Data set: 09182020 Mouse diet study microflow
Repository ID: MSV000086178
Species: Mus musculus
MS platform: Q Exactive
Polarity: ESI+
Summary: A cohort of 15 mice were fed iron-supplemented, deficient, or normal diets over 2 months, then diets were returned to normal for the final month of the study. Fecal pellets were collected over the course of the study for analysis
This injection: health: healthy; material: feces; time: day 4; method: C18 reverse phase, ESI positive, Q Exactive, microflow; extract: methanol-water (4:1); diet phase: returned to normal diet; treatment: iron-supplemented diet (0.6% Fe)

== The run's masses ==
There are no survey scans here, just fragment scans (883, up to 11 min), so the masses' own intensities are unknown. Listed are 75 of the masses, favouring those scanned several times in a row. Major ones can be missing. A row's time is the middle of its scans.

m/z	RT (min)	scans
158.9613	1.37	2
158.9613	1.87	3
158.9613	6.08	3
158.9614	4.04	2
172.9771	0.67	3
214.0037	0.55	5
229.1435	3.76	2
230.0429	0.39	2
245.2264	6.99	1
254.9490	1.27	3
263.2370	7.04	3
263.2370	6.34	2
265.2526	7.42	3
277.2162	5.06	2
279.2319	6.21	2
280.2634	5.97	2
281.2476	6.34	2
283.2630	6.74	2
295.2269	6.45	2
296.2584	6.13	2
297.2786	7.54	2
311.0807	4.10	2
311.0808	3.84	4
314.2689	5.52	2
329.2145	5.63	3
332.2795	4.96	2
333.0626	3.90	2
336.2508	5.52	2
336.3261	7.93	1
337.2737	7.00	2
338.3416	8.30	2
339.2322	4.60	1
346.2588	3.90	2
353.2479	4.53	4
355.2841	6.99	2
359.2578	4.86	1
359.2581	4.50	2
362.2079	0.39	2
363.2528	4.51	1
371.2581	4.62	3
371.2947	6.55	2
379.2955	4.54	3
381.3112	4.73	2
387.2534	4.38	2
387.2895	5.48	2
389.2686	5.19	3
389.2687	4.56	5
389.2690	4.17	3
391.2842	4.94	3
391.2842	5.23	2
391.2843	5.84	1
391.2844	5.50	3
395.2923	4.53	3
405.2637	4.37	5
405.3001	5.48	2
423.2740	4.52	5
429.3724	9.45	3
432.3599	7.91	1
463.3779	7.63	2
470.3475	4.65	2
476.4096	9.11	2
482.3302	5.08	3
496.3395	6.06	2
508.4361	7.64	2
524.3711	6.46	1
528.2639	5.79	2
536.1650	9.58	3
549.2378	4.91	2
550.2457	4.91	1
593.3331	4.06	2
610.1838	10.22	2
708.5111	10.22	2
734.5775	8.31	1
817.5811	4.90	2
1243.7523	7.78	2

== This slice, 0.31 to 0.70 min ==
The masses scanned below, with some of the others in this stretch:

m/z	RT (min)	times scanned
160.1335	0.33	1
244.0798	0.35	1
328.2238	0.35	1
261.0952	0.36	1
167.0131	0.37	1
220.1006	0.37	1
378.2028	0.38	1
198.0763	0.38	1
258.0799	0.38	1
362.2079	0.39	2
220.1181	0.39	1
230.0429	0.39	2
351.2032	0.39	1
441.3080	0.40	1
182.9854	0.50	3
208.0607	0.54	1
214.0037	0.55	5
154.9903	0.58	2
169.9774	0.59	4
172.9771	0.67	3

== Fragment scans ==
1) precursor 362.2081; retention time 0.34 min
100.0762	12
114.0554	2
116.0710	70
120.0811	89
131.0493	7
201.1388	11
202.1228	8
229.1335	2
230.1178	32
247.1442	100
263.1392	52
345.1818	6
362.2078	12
[M+H]+ of C19H27N3O4; a weak lead is Val-Phe-Pro, CC(C)C(N)C(=O)NC(Cc1ccccc1)C(=O)N1CCCC1C(=O)O or something close to it. Estimated probability 0.52. Likely class: Carboxylic acids and derivatives.
Peak assignments:
  100.0762: C5H10NO+
  116.0710: C5H10NO2+
  120.0811: C8H10N+
  131.0493: C9H7O+
  201.1388: C13H17N2+
  202.1228: C13H16NO+
  230.1178: C14H16NO2+
  247.1442: C14H19N2O2+
  263.1392: C14H19N2O3+ (loss of C5H9NO)
  345.1818: C19H25N2O4+ (loss of NH3)
  362.2078: precursor

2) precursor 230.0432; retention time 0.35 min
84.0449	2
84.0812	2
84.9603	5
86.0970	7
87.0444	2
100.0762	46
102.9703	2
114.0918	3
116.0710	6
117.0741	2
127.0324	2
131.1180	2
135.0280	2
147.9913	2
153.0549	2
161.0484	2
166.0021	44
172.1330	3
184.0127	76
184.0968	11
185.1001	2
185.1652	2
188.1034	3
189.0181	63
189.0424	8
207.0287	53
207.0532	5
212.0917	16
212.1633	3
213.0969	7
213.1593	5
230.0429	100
Fragments with one fitting formula: 116.0710 C5H10NO2+.

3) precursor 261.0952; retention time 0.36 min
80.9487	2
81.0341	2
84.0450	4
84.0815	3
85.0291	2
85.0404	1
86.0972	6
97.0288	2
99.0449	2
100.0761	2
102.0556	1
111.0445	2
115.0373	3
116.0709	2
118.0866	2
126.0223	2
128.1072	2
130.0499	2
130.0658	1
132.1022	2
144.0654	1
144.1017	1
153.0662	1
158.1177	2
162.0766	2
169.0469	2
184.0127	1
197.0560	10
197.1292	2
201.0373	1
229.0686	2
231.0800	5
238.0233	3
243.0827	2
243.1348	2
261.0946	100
Precursor loses CH4O to 229.0686, C6H10O4 to 115.0373. Fragments with one fitting formula: 153.0662 C7H9N2O2+, 144.0654 C6H10NO3+, 130.0499 C5H8NO3+, 118.0866 C5H12NO2+, 116.0709 C5H10NO2+, 111.0445 C6H7O2+, 102.0556 C4H8NO2+, 100.0761 C5H10NO+, 97.0288 C5H5O2+, 85.0291 C4H5O2+, 84.0815 C5H10N+, 84.0450 C4H6NO+, 81.0341 C5H5O+. Commonly read as 84.0815 (lysine or pipecolate immonium), 84.0450 (glutamate or glutamine fragment), though other structures fit.

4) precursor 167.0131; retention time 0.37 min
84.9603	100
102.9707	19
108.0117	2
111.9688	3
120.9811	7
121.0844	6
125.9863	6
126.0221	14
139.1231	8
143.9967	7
Likely inorganic or metal-containing ion. Estimated probability 0.80.

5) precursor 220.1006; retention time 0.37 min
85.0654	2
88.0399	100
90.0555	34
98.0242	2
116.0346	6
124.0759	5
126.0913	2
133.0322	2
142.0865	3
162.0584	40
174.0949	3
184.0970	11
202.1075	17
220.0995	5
C9H18NO3S+; most likely C9H17NO3S as [M+H]+. No structure assigned. Estimated probability 0.82. Likely class: Carboxylic acids and derivatives.
Peak assignments:
  88.0399: C3H6NO2+
  90.0555: C3H8NO2+
  116.0346: C4H6NO3+
  124.0759: C7H10NO+
  162.0584: C6H12NO2S+ (loss of C3H6O)
  184.0970: C9H14NO3+
  220.0995: precursor
Possible structures for C9H17NO3S [M+H]+ (probability):
  CSCCC(NCCC(C)=O)C(=O)O (in silico) 0.17
  CC(=O)CC(C)NC(CCS)C(=O)O 0.13
  not listed 0.70

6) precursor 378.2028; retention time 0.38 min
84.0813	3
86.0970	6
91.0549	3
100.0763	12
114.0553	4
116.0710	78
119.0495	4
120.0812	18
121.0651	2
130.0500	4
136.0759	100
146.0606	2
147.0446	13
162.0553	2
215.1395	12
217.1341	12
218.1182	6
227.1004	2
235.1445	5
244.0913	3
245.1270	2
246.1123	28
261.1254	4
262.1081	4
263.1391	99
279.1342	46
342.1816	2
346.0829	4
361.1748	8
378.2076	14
[M+H]+ of C19H27N3O5; a weak lead is Val-Tyr-Pro, CC(C)C(N)C(=O)NC(Cc1ccc(O)cc1)C(=O)N1CCCC1C(=O)O or something close to it. Estimated probability 0.52. Likely class: Carboxylic acids and derivatives.
Peak assignments:
  86.0970: C5H12N+
  100.0763: C5H10NO+
  116.0710: C5H10NO2+
  119.0495: C8H7O+
  120.0812: C8H10N+
  136.0759: C8H10NO+
  147.0446: C9H7O2+
  215.1395: C10H19N2O3+
  217.1341: C13H17N2O+
  218.1182: C13H16NO2+
  235.1445: C13H19N2O2+
  246.1123: C14H16NO3+
  263.1391: C14H19N2O3+
  279.1342: C14H19N2O4+ (loss of C5H9NO)
  378.2076: precursor
Possible structures for C19H27N3O5 [M+H]+ (probability):
  Val-Tyr-Pro, CC(C)C(N)C(=O)NC(Cc1ccc(O)cc1)C(=O)N1CCCC1C(=O)O 0.13
  NCCCCC(=O)NC(Cc1ccc(O)cc1)C(=O)N1CCCC1C(=O)O (in silico) 0.11
  Tyr-Val-Pro, CC(C)C(NC(=O)C(N)Cc1ccc(O)cc1)C(=O)N1CCCC1C(=O)O 0.07
  not listed 0.69

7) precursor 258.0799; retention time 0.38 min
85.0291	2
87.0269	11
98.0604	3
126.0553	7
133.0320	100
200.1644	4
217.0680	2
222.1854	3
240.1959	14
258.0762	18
Fragments with one fitting formula: 126.0553 C6H8NO2+. Formula candidates: C11H16NO4S+, score 0.44.

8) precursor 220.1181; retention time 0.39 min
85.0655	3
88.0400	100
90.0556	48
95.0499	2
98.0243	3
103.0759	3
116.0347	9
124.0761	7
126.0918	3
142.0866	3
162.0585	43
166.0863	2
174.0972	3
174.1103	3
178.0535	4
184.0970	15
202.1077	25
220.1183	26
Tentatively pantothenic acid, CC(C)(CO)C(O)C(=O)NCCC(=O)O (C9H17NO5, [M+H]+). Estimated probability 0.65. Likely class: Organooxygen compounds.
Peak assignments:
  88.0400: C3H6NO2+
  90.0556: C3H8NO2+
  116.0347: C4H6NO3+
  124.0761: C7H10NO+
  184.0970: C9H14NO3+ (loss of 2 H2O)
  202.1077: C9H16NO4+ (loss of H2O)
  220.1183: precursor
Possible structures for C9H17NO5 [M+H]+ (probability):
  pantothenic acid, CC(C)(CO)C(O)C(=O)NCCC(=O)O 0.65
  not listed 0.35

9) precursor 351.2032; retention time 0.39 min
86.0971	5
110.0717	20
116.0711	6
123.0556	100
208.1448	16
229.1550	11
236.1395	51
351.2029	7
C17H27N4O4+; most likely C17H26N4O4 as [M+H]+. No structure assigned. Estimated probability 0.79. Likely class: Carboxylic acids and derivatives.
Peak assignments:
  86.0971: C5H12N+
  110.0717: C5H8N3+
  116.0711: C5H10NO2+
  123.0556: C6H7N2O+
  208.1448: C11H18N3O+
  229.1550: C11H21N2O3+
  236.1395: C12H18N3O2+
  351.2029: precursor

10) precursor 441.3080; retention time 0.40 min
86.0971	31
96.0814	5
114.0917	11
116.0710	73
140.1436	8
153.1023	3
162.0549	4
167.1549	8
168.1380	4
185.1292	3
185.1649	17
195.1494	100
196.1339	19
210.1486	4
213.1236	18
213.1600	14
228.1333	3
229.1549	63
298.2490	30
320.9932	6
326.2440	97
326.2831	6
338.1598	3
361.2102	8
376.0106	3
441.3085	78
C22H41N4O5+; most likely C22H40N4O5 as [M+H]+. No structure assigned. Estimated probability 0.75.
Peak assignments:
  86.0971: C5H12N+
  96.0814: C6H10N+
  114.0917: C6H12NO+
  116.0710: C5H10NO2+
  140.1436: C9H18N+
  162.0549: C9H8NO2+
  167.1549: C10H19N2+
  185.1649: C10H21N2O+
  195.1494: C11H19N2O+
  196.1339: C11H18NO2+
  213.1236: C10H17N2O3+
  213.1600: C11H21N2O2+
  229.1549: C11H21N2O3+
  298.2490: C16H32N3O2+
  326.2440: C17H32N3O3+
  441.3085: precursor

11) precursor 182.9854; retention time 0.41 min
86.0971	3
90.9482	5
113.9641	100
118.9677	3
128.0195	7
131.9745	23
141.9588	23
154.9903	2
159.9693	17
Likely inorganic or metal-containing ion. Estimated probability 0.80.

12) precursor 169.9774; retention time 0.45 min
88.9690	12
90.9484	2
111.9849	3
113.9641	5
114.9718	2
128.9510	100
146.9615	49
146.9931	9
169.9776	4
Likely inorganic or metal-containing ion. Estimated probability 0.80.

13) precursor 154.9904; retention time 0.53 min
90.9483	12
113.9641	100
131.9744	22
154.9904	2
Likely inorganic or metal-containing ion. Estimated probability 0.65.

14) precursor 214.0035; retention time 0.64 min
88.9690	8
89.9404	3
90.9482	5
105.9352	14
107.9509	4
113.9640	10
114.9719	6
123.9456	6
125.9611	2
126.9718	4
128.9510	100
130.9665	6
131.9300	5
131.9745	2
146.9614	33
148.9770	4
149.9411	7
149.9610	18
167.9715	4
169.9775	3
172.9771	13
Likely inorganic or metal-containing ion. Estimated probability 0.80.

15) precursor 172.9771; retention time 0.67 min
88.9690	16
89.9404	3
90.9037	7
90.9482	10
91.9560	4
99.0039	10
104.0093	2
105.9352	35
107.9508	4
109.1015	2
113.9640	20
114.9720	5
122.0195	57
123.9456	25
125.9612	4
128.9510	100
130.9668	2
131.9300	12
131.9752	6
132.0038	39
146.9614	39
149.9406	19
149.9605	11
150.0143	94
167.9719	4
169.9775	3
Likely inorganic or metal-containing ion. Estimated probability 0.80.

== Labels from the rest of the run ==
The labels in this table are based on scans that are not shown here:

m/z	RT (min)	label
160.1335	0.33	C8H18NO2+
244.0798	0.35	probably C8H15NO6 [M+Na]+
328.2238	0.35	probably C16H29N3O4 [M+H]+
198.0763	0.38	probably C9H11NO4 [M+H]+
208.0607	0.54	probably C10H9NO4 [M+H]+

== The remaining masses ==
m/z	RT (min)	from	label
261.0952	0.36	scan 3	unassigned
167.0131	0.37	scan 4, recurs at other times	probably an inorganic or metal-containing ion (perhaps background, or a peak's tail)
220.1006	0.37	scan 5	probably C9H17NO3S [M+H]+
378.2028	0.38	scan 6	tentatively Val-Tyr-Pro or an isomer, C19H27N3O5 [M+H]+
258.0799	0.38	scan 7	unassigned
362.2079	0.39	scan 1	tentatively Val-Phe-Pro or an isomer, C19H27N3O4 [M+H]+
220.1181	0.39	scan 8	tentatively pantothenic acid, C9H17NO5 [M+H]+
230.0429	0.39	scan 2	unassigned
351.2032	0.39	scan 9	probably C17H26N4O4 [M+H]+
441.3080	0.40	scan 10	probably C22H40N4O5 [M+H]+
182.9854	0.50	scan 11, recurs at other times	probably an inorganic or metal-containing ion (perhaps background, or a peak's tail)
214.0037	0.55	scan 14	probably an inorganic or metal-containing ion
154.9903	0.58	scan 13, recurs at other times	probably an inorganic or metal-containing ion (perhaps background, or a peak's tail)
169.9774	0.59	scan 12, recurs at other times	probably an inorganic or metal-containing ion (perhaps background, or a peak's tail)
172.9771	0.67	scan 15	probably an inorganic or metal-containing ion